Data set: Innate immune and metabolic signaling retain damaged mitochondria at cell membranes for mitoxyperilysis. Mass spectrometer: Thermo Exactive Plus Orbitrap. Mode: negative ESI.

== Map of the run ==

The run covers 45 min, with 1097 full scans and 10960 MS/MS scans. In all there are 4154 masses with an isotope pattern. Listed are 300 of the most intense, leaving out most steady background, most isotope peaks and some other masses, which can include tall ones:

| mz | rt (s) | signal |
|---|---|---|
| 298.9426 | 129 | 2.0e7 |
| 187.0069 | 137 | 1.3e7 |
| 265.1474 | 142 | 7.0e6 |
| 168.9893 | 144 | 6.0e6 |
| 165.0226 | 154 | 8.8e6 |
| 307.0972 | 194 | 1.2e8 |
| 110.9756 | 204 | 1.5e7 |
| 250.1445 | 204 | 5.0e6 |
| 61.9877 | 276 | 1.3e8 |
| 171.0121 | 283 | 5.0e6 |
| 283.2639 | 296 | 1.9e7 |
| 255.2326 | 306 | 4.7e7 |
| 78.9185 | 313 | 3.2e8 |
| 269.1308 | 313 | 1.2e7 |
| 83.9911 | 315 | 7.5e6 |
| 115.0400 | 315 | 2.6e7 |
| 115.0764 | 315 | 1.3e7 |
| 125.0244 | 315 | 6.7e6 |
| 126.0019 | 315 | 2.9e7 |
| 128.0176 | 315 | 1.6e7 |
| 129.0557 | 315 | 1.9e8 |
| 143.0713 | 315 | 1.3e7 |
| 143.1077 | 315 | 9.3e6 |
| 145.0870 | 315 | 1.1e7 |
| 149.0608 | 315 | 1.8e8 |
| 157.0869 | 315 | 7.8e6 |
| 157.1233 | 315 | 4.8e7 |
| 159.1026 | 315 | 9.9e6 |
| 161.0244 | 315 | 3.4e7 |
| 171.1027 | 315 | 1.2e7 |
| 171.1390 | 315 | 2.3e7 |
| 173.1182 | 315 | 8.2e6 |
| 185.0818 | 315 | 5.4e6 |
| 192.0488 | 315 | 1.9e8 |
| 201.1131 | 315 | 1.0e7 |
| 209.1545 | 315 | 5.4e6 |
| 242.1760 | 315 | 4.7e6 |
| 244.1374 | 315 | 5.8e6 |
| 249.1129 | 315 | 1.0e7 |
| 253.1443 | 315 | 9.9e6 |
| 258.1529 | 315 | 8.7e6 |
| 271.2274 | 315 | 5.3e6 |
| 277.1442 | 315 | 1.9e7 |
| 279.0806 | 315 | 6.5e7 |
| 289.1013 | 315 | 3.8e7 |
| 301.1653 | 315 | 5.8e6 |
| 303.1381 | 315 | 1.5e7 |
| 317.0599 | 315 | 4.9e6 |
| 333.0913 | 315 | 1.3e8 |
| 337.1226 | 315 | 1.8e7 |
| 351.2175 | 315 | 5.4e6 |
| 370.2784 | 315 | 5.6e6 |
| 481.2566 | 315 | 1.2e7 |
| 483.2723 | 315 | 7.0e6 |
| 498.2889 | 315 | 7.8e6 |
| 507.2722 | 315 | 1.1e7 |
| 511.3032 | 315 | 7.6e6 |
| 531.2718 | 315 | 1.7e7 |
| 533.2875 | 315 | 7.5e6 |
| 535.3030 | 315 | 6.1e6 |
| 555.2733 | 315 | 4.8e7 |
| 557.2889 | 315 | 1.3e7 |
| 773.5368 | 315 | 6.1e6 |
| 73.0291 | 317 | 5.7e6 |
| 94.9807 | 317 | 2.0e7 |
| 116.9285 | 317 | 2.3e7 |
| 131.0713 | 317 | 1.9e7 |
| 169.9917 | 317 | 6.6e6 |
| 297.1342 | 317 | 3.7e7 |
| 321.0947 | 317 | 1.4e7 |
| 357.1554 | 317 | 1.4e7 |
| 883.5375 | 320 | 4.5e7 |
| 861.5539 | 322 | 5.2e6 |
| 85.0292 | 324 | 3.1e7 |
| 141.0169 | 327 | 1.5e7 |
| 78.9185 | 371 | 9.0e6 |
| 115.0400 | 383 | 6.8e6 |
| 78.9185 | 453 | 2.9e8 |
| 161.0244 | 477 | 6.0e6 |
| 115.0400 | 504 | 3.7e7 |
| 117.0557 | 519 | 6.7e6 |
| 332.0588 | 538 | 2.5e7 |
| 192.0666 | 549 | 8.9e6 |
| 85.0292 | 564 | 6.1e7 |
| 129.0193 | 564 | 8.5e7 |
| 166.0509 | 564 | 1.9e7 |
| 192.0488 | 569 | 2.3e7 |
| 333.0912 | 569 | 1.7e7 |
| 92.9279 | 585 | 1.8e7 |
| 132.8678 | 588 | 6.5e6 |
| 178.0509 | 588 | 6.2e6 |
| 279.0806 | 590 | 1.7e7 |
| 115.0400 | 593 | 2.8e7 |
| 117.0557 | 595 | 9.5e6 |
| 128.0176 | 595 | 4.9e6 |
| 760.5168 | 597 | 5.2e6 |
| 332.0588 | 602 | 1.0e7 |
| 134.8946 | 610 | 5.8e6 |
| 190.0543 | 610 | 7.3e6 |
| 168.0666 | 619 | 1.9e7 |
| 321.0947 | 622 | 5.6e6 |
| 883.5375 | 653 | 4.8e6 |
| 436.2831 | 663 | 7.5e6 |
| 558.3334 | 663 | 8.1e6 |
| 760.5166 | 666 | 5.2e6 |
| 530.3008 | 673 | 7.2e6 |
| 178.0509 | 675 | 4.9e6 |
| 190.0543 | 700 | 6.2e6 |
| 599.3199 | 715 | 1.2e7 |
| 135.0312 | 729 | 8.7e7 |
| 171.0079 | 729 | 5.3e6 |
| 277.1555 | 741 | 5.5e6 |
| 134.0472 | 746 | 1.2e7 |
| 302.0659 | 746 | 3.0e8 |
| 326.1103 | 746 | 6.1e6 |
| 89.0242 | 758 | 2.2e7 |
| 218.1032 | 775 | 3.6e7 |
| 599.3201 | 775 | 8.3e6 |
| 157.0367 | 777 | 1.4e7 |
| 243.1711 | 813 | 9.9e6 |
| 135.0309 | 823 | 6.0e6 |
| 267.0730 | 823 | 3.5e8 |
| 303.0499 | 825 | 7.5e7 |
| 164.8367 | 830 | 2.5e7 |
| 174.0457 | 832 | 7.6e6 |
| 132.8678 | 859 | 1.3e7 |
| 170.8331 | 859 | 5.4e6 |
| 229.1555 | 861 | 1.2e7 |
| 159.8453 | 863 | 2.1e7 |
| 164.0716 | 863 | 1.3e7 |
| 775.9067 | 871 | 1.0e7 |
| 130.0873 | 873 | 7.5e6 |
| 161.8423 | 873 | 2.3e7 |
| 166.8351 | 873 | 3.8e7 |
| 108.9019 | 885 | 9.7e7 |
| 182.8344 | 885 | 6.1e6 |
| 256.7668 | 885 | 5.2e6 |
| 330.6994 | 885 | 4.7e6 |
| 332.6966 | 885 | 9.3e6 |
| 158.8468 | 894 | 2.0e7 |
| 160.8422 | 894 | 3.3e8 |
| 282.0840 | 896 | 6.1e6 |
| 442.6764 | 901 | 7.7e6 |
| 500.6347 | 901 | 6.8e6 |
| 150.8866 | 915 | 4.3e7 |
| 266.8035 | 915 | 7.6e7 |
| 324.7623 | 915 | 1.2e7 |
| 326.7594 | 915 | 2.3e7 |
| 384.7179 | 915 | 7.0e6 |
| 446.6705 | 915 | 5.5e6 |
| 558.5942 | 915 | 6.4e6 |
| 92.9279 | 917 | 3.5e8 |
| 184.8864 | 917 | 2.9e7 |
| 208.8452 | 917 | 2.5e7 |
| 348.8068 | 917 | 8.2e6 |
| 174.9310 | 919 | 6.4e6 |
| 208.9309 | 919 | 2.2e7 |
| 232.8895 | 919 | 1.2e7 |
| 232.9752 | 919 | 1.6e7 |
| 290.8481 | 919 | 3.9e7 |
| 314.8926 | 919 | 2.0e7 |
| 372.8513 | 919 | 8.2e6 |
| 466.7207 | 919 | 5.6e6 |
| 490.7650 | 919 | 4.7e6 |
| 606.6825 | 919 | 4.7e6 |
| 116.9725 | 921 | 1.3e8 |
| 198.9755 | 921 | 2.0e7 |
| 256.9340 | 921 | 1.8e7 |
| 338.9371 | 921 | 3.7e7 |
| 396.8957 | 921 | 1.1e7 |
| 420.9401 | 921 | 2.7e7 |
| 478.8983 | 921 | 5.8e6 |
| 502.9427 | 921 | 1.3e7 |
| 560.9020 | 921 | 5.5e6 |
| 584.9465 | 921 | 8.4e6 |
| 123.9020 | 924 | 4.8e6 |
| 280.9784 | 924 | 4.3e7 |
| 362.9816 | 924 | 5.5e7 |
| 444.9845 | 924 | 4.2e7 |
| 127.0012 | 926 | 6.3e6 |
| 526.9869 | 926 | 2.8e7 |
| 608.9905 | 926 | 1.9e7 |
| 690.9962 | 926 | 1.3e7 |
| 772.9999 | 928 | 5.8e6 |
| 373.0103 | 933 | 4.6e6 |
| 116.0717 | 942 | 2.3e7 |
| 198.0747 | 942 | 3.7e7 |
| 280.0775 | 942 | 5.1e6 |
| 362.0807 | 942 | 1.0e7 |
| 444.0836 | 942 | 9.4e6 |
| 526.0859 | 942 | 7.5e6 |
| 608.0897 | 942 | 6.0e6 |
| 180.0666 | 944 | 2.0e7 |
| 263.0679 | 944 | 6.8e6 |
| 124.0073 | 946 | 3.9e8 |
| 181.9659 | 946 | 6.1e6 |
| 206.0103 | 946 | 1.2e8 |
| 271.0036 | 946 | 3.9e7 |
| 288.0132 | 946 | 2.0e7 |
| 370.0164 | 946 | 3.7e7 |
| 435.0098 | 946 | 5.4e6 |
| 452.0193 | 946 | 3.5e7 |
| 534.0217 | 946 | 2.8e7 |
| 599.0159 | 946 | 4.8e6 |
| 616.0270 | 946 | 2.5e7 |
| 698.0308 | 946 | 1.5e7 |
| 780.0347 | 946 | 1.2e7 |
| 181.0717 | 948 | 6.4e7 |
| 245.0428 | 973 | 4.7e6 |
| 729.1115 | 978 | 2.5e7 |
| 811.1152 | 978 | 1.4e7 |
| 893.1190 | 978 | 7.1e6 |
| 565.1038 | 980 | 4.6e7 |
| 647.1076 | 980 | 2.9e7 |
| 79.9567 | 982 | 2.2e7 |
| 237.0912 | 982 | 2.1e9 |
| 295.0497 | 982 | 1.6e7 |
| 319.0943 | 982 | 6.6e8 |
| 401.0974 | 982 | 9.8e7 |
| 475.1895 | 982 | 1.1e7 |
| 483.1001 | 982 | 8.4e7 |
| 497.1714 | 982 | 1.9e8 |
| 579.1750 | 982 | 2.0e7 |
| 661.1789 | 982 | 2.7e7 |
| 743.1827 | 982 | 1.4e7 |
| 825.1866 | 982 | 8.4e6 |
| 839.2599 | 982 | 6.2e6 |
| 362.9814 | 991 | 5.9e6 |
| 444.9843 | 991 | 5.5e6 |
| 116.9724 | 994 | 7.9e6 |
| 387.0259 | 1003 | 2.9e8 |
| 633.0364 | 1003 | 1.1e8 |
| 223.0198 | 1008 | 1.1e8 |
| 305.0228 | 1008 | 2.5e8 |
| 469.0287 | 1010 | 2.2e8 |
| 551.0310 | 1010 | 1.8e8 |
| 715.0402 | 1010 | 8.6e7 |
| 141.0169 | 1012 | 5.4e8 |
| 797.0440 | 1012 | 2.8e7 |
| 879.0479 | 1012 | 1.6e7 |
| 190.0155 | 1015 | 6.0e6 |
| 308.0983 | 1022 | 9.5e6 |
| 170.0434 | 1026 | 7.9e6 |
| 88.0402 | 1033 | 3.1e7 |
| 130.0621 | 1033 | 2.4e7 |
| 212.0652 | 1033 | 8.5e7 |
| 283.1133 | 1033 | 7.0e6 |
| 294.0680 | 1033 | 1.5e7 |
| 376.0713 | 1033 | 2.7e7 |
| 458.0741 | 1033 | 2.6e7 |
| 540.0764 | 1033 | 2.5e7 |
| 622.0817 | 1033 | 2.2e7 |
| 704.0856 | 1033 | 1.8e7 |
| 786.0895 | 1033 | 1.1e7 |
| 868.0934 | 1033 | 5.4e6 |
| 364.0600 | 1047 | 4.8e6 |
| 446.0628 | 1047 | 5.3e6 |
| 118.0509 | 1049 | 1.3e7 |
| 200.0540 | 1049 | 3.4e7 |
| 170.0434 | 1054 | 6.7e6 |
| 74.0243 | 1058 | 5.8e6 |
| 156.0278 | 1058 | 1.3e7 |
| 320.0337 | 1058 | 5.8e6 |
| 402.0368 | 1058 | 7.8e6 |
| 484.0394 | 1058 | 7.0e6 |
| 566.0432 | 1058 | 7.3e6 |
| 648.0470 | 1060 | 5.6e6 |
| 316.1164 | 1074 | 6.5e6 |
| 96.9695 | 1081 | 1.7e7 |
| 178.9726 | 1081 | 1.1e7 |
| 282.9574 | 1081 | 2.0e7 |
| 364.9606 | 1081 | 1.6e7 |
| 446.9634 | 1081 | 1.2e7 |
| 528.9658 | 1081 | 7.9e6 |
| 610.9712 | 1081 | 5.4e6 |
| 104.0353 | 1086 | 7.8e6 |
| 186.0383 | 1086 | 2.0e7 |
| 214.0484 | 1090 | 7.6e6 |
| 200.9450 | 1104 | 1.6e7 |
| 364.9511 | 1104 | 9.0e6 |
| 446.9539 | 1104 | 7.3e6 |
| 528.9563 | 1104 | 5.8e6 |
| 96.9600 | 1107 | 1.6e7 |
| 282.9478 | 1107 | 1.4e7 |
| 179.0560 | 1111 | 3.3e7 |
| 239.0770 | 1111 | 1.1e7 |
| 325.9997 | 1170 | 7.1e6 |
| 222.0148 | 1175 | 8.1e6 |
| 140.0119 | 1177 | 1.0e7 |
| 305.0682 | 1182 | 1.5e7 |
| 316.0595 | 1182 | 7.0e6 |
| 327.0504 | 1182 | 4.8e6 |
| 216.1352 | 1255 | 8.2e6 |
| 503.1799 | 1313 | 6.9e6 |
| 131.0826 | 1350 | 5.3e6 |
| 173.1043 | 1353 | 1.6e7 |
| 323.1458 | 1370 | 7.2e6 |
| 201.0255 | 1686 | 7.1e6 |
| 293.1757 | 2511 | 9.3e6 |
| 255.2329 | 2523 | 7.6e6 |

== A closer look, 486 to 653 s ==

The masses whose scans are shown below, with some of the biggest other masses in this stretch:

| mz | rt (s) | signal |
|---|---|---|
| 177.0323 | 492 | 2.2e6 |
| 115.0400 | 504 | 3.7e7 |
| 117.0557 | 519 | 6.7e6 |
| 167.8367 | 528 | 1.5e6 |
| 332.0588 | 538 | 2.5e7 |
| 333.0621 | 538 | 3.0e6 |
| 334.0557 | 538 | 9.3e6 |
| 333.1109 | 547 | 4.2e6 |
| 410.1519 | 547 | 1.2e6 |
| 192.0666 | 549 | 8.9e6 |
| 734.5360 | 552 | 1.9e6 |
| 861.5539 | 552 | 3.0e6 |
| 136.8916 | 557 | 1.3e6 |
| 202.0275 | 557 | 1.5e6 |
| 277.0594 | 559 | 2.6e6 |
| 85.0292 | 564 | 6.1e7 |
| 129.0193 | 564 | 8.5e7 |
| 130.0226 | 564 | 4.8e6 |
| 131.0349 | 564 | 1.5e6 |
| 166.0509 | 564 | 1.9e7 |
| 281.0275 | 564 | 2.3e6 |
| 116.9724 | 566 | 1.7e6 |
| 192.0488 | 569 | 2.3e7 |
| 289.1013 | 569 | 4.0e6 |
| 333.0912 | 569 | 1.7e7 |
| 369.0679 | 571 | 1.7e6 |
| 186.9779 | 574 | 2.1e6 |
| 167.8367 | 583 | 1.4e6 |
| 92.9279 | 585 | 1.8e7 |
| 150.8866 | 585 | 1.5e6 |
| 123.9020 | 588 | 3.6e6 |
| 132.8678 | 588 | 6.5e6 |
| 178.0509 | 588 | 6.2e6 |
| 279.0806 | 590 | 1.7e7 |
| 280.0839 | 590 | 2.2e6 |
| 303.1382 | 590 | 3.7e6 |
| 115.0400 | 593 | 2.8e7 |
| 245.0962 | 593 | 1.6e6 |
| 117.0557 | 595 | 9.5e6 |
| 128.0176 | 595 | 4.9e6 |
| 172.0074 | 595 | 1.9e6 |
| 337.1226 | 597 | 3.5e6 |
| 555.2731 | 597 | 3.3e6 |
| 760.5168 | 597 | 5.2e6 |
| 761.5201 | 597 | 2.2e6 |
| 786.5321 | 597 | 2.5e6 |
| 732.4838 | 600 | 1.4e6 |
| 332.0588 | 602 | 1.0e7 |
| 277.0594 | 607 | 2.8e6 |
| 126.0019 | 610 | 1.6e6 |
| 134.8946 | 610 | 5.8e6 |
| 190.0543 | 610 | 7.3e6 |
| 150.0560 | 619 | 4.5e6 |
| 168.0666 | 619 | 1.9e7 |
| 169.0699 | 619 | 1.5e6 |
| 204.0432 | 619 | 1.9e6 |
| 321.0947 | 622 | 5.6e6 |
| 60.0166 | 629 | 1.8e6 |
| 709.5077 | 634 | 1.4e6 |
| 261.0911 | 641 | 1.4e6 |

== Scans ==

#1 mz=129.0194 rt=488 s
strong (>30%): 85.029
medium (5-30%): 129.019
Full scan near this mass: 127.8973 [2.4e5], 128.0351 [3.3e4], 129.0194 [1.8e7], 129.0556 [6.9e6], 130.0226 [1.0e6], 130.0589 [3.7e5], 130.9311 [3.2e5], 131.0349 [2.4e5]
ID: Likely formula C5H6O4 ([M-H]-, ion C5H5O4-). This scan alone may not settle the call.
Assigned peaks: 129.019: precursor; 85.029: C4H5O2- (CO2 lost)
Chance of each structure for C5H6O4 [M-H]-: Itaconic acid, C=C(CC(=O)O)C(=O)O, p=10%; 2-(4-oxooxetan-2-yl)acetic acid, O=C(O)CC1CC(=O)O1, p=3%; not listed, p=87%

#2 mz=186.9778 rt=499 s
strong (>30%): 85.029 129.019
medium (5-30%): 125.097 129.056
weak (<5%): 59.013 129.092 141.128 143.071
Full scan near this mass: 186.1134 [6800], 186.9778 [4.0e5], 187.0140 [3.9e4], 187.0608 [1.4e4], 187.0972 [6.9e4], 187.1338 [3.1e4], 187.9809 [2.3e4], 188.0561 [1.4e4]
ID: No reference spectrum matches. No confident formula.

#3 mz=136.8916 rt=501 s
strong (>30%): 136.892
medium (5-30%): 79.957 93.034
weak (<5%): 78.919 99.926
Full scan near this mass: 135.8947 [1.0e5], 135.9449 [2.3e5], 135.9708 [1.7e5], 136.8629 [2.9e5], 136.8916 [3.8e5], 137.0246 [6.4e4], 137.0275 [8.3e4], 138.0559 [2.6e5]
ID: Reads as inorganic or metal-containing ion. The spectrum may be mixed.

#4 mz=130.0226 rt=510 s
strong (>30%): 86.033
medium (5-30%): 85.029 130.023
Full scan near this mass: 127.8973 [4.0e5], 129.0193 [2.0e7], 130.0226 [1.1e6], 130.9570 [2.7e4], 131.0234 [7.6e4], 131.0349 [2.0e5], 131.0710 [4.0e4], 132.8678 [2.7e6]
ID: Composition C5H5O4-; not identified further. The selected precursor is its M+1 isotope peak.

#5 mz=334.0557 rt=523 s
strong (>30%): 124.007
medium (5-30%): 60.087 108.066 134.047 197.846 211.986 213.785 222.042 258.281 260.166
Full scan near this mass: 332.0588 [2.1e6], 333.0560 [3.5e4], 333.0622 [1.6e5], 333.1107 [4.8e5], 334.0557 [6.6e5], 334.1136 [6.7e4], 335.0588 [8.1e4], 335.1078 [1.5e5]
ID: Tentatively 5'-methylthioadenosine, CSCC1OC(n2cnc3c(N)ncnc32)C(O)C1O (C11H15N5O3S, [M+Cl]-). The selected precursor is its M+2 isotope peak.

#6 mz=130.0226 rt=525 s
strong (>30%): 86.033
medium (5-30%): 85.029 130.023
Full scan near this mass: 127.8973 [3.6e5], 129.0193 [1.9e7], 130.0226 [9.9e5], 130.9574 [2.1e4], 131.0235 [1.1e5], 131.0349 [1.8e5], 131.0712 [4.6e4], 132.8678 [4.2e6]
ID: Composition C5H5O4-; not identified further. The selected precursor is its M+1 isotope peak.

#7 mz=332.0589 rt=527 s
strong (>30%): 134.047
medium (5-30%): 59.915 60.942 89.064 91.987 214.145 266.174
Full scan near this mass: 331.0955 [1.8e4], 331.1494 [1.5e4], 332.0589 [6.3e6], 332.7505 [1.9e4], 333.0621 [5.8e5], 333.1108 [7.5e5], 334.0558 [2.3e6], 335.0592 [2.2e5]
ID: Tentatively 5'-methylthioadenosine, CSCC1OC(n2cnc3c(N)ncnc32)C(O)C1O (C11H15N5O3S, [M+Cl]-).
Assigned peaks: 134.047: C5H4N5-
Chance of each structure for C11H15N5O3S [M+Cl]-: 5'-methylthioadenosine, CSCC1OC(n2cnc3c(N)ncnc32)C(O)C1O, p=64%; not listed, p=36%

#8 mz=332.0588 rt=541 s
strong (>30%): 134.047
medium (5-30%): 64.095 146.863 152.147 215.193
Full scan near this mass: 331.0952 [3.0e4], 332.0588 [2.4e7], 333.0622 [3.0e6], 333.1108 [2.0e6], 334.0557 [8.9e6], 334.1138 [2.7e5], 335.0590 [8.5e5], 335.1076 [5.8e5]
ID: Best structure, with high confidence: 5'-methylthioadenosine, CSCC1OC(n2cnc3c(N)ncnc32)C(O)C1O (C11H15N5O3S, [M+Cl]-).
Assigned peaks: 134.047: C5H4N5- deprotonated adenine
Chance of each structure for C11H15N5O3S [M+Cl]-: 5'-methylthioadenosine, CSCC1OC(n2cnc3c(N)ncnc32)C(O)C1O, p=90%; not listed, p=10%

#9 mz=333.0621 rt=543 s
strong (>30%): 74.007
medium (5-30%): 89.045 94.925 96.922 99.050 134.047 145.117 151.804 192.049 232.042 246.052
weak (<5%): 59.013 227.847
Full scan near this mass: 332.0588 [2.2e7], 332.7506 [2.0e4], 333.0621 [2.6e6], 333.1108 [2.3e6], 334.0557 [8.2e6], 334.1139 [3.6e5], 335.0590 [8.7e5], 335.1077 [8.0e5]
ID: Likely 5'-methylthioadenosine, CSCC1OC(n2cnc3c(N)ncnc32)C(O)C1O (C11H15N5O3S, [M+Cl]-). The selected precursor is its M+1 isotope peak. The spectrum may be mixed.

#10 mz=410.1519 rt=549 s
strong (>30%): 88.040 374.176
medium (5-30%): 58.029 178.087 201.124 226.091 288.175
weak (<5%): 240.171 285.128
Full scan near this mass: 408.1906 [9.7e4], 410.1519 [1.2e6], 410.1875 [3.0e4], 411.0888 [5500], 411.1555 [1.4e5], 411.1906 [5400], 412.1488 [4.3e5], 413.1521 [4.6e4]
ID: Likely formula C16H29N3O5S ([M+Cl]-, ion C16H29ClN3O5S-). Likely class: Carboxylic acids and derivatives.
Assigned peaks: 374.176: C16H28N3O5S- (HCl lost); 288.175: C13H26N3O2S-; 285.128: C13H21N2O3S-; 226.091: C11H16NO2S-; 201.124: C9H17N2O3-; 178.087: C10H12NO2-; 88.040: C3H6NO2-; 58.029: C2H4NO-
Chance of each structure for C16H29N3O5S [M+Cl]-: CSCCC(NC(C)=O)C(=O)NC(CC(C)C)C(=O)NC(C)C(=O)O (in silico), p=7%; CCC(C)C(NC(=O)C(CCSC)NC(C)=O)C(=O)NC(C)C(=O)O (in silico), p=3%; not listed, p=90%

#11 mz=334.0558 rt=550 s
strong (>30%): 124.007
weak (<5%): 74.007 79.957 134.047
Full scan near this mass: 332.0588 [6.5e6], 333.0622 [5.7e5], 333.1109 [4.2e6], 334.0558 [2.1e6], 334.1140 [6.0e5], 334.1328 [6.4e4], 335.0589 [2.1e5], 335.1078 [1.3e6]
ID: Tentatively 5'-methylthioadenosine, CSCC1OC(n2cnc3c(N)ncnc32)C(O)C1O (C11H15N5O3S, [M+Cl]-). The selected precursor is its M+2 isotope peak.

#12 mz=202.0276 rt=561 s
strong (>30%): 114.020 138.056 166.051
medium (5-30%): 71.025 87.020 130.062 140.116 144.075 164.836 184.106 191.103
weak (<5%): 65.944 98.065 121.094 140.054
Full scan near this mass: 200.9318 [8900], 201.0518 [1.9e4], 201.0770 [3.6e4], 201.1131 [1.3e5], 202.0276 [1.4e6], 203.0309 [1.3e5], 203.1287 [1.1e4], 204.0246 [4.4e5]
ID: Composition C8H9ClNO3-; not identified further.
Assigned peaks: 166.051: C8H8NO3- (HCl lost); 138.056: C7H8NO2- (CHClO lost); 114.020: C4H4NO3- (C4H5Cl lost)

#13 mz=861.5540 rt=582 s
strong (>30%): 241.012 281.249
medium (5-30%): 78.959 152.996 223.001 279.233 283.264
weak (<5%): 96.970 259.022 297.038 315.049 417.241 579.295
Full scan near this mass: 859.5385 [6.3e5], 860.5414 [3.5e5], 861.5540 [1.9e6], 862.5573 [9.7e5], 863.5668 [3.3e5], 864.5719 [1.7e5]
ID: Likely formula C45H83O13P ([M-H]-, ion C45H82O13P-).
Assigned peaks: 283.264: C18H35O2-; 281.249: C18H33O2-; 279.233: C18H31O2-; 241.012: C6H10O8P-; 223.001: C6H8O7P-; 152.996: C3H6O5P-; 96.970: H2O4P-; 78.959: O3P-

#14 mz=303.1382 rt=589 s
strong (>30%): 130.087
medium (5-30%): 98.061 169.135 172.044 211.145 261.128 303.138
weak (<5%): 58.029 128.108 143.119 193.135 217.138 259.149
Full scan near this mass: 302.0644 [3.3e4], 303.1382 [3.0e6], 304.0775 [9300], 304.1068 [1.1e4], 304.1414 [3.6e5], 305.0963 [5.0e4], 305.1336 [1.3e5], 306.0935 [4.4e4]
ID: Likely formula C13H24N2O4S ([M-H]-, ion C13H23N2O4S-).
Assigned peaks: 303.138: precursor; 261.128: C11H21N2O3S- (C2H2O lost); 217.138: C10H21N2OS- (C3H2O3 lost); 211.145: C11H19N2O2- (C2H4O2S lost); 172.044: C7H10NO2S-; 169.135: C9H17N2O-; 130.087: C6H12NO2-; 98.061: C5H8NO-
Chance of each structure for C13H24N2O4S [M-H]-: N-acetyl-methionyl-isoleucine, CCC(C)C(NC(=O)C(CCSC)NC(C)=O)C(=O)O, p=15%; N-acetyl-methionyl-leucine, CSCCC(NC(C)=O)C(=O)NC(CC(C)C)C(=O)O, p=11%; not listed, p=74%

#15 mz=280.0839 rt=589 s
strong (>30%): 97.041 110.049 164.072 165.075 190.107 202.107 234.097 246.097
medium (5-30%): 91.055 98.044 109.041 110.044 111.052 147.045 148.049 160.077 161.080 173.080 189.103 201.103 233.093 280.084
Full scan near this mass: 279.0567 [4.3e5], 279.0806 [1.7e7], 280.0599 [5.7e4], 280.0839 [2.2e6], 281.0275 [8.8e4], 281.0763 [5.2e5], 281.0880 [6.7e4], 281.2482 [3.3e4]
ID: Composition C13H15N2O3S-; not identified further. The selected precursor is its M+1 isotope peak.

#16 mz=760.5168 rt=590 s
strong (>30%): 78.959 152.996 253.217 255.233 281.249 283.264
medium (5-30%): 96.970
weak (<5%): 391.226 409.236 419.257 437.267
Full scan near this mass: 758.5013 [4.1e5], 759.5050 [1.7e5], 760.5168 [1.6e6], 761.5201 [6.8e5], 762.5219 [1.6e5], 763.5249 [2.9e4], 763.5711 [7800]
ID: Likely formula C40H76NO10P ([M-H]-, ion C40H75NO10P-). Likely class: Glycerophospholipids.
Assigned peaks: 283.264: C18H35O2-; 281.249: C18H33O2-; 255.233: C16H31O2-; 253.217: C16H29O2-; 152.996: C3H6O5P-; 96.970: H2O4P-; 78.959: O3P-

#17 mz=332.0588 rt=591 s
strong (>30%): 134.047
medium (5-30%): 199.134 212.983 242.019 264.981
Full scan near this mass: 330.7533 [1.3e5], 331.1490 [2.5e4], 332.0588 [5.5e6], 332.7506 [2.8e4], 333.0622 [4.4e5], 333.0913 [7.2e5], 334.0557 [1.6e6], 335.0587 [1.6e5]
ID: Best structure, with high confidence: 5'-methylthioadenosine, CSCC1OC(n2cnc3c(N)ncnc32)C(O)C1O (C11H15N5O3S, [M+Cl]-).
Assigned peaks: 134.047: C5H4N5- deprotonated adenine
Chance of each structure for C11H15N5O3S [M+Cl]-: 5'-methylthioadenosine, CSCC1OC(n2cnc3c(N)ncnc32)C(O)C1O, p=90%; not listed, p=10%

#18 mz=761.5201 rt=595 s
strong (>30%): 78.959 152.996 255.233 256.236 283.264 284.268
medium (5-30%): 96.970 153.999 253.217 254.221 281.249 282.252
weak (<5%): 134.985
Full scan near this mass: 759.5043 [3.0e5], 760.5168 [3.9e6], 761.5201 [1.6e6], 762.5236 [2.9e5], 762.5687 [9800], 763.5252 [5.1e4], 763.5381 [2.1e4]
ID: Tentatively the lipid PS 34:1 (C40H76NO10P, [M-H]-). The selected precursor is its M+1 isotope peak.

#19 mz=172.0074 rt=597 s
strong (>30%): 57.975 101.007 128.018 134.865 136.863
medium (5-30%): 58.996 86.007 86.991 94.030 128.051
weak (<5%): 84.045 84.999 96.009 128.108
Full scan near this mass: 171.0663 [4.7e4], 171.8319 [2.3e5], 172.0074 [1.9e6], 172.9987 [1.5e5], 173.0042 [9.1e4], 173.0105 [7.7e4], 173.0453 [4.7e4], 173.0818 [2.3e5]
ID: Composition C6H6NO3S-; not identified further.

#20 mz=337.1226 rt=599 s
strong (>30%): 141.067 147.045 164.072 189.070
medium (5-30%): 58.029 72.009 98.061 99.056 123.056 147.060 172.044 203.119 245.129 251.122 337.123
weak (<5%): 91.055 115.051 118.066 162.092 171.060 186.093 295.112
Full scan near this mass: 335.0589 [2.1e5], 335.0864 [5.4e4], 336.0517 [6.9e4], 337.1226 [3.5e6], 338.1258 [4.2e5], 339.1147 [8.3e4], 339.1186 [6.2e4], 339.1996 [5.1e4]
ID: Composition C16H21N2O4S-; not identified further. Likely class: Carboxylic acids and derivatives.
Assigned peaks: 337.123: precursor; 251.122: C13H19N2OS- (C3H2O3 lost); 245.129: C14H17N2O2- (C2H4O2S lost); 203.119: C12H15N2O-; 172.044: C7H10NO2S-; 164.072: C9H10NO2-; 162.092: C10H12NO-; 147.060: C5H11N2OS-; 147.045: C9H7O2-; 141.067: C6H9N2O2-; 123.056: C6H7N2O-; 115.051: C4H7N2O2-; 99.056: C4H7N2O-; 98.061: C5H8NO-; 72.009: C2H2NO2-; 58.029: C2H4NO-

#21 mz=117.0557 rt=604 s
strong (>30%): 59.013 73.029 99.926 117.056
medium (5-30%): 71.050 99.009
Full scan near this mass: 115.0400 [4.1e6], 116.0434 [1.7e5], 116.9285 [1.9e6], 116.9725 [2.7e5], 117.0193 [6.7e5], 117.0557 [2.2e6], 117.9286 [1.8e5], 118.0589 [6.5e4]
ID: Tentative composition C5H9O3-. This spectrum alone may not be enough to confirm it. The spectrum may be mixed.
Assigned peaks: 117.056: precursor; 73.029: C3H5O2- (C2H4O lost); 71.050: C4H7O- (CH2O2 lost); 59.013: C2H3O2- (C3H6O lost)

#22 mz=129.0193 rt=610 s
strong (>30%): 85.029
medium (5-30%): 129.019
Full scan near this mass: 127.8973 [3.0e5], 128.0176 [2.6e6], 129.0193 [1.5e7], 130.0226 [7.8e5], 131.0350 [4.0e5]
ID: Likely formula C5H6O4 ([M-H]-, ion C5H5O4-). This scan alone may not settle the call.
Assigned peaks: 129.019: precursor; 85.029: C4H5O2- (CO2 lost)
Chance of each structure for C5H6O4 [M-H]-: Itaconic acid, C=C(CC(=O)O)C(=O)O, p=37%; 3-hydroxy-4-oxopent-2-enoic acid, CC(=O)C(O)=CC(=O)O, p=4%; not listed, p=59%

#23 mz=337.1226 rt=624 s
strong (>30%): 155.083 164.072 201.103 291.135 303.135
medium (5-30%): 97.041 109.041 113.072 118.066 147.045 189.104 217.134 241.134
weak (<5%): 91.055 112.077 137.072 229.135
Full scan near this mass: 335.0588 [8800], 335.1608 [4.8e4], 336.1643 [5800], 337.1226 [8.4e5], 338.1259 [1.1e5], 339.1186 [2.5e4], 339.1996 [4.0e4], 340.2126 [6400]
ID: Likely formula C16H22N2O4S ([M-H]-, ion C16H21N2O4S-). Likely class: Carboxylic acids and derivatives.
Assigned peaks: 303.135: C16H19N2O4- (H2S lost); 291.135: C15H19N2O4- (CH2S lost); 241.134: C15H17N2O- (CH4O3S lost); 217.134: C13H17N2O-; 201.103: C12H13N2O-; 189.104: C11H13N2O-; 164.072: C9H10NO2-; 155.083: C7H11N2O2-; 147.045: C9H7O2-; 118.066: C8H8N-; 113.072: C5H9N2O-; 109.041: C5H5N2O-; 97.041: C4H5N2O-

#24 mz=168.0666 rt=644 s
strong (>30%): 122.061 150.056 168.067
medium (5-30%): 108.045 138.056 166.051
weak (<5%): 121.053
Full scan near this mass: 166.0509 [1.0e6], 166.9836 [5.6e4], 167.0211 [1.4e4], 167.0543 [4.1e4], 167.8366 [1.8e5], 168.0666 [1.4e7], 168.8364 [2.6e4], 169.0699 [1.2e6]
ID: Neutral formula C8H11NO3 ([M-H]-); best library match pyridoxine, SMILES Cc1ncc(CO)c(CO)c1O. Belongs to Pyridines and derivatives.
Assigned peaks: 168.067: precursor; 150.056: C8H8NO2- (H2O lost); 138.056: C7H8NO2- (CH2O lost); 122.061: C7H8NO- (CH2O2 lost); 108.045: C6H6NO- (C2H4O2 lost)

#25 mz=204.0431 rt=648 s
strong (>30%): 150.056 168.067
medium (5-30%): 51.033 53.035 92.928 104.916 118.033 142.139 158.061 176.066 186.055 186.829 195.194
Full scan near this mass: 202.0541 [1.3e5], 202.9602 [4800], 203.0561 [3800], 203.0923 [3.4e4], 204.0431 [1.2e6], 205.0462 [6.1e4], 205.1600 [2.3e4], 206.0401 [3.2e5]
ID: Elutes with scan 24, and together they fit one molecule, C8H11NO3, as [M-H]- there and [M+Cl]- here. Likely pyridoxine, Cc1ncc(CO)c(CO)c1O (C8H11NO3, [M+Cl]-). Likely class: Pyridines and derivatives. Another ion of the same compound would help confirm this.
Assigned peaks: 168.067: C8H10NO3- (HCl lost); 150.056: C8H8NO2-

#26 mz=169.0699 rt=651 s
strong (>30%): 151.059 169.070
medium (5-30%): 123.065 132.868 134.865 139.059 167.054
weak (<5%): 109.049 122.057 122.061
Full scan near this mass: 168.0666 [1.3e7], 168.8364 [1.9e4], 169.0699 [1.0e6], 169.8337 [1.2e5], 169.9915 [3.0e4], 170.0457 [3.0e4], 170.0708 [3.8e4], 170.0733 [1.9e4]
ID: Composition C8H10NO3-; not identified further. The selected precursor is its M+1 isotope peak.

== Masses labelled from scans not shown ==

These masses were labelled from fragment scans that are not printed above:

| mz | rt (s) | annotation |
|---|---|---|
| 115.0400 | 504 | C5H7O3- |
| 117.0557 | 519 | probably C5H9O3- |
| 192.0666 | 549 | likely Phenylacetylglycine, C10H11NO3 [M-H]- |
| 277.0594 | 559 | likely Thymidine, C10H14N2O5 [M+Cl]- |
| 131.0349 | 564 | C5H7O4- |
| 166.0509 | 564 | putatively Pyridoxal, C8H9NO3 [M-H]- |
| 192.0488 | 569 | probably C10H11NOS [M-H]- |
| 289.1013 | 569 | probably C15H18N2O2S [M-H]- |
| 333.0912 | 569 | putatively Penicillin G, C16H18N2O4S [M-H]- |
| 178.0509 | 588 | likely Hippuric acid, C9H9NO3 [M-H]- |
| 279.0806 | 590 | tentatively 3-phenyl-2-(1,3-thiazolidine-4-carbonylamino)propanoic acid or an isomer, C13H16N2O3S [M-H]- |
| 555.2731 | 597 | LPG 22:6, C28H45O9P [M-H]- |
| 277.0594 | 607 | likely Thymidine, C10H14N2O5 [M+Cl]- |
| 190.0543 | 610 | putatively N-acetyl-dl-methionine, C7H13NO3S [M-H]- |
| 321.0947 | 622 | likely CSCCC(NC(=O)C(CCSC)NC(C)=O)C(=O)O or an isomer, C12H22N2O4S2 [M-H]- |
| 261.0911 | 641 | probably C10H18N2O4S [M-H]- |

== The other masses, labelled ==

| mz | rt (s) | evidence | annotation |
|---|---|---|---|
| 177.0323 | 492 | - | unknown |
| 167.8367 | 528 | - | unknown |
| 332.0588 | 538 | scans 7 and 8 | 5'-methylthioadenosine, C11H15N5O3S [M+Cl]- |
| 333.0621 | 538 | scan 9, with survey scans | probably an isotope peak of 332.0588 |
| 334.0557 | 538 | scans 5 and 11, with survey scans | probably an isotope peak of 332.0588 |
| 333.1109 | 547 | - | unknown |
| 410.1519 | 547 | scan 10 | probably C16H29N3O5S [M+Cl]- |
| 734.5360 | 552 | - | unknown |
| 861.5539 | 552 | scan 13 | probably C45H83O13P [M-H]- |
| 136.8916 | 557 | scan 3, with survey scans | probably an isotope peak of 134.8946 |
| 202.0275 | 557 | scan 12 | C8H9ClNO3- |
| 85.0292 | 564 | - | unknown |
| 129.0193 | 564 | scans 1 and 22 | probably C5H6O4 [M-H]- |
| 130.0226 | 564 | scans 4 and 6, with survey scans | probably an isotope peak of 129.0193 |
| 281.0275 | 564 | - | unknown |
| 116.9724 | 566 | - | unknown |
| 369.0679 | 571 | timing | probably [M+Cl]- of the molecule that gives 333.0912 (putatively Penicillin G) |
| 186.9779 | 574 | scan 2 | unknown |
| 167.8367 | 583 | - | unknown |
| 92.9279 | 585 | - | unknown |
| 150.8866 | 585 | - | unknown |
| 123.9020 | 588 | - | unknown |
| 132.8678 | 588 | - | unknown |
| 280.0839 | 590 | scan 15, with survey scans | probably an isotope peak of 279.0806 |
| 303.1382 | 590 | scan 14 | probably C13H24N2O4S [M-H]- |
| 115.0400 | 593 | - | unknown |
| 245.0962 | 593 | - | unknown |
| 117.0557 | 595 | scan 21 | tentatively C5H9O3- (the spectrum may be mixed) |
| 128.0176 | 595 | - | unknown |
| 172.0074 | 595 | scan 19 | probably C6H6NO3S- |
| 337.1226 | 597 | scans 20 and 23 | probably C16H22N2O4S [M-H]- |
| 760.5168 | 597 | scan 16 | probably C40H76NO10P [M-H]- |
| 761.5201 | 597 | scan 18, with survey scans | probably an isotope peak of 760.5168 |
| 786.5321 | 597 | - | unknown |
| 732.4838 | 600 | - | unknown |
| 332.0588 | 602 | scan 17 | 5'-methylthioadenosine, C11H15N5O3S [M+Cl]- |
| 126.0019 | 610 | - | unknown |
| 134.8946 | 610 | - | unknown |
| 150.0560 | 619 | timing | probably [M-H-H2O]- of the molecule that gives 168.0666 (putatively pyridoxine) |
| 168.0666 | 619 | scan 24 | putatively pyridoxine, C8H11NO3 [M-H]- |
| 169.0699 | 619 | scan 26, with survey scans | probably an isotope peak of 168.0666 |
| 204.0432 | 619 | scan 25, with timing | probably [M+Cl]- of the molecule that gives 168.0666 (putatively pyridoxine) |
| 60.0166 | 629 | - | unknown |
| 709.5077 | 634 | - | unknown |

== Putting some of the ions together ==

- At 569 s, 2 masses probably come from one molecule, putatively Penicillin G (C16H18N2O4S): 333.0912 [M-H]- and 369.0679 [M+Cl]-.
- At 619 s, 3 masses probably come from one molecule, putatively pyridoxine (C8H11NO3): 168.0666 [M-H]-, 204.0432 [M+Cl]- and 150.0560 [M-H-H2O]-.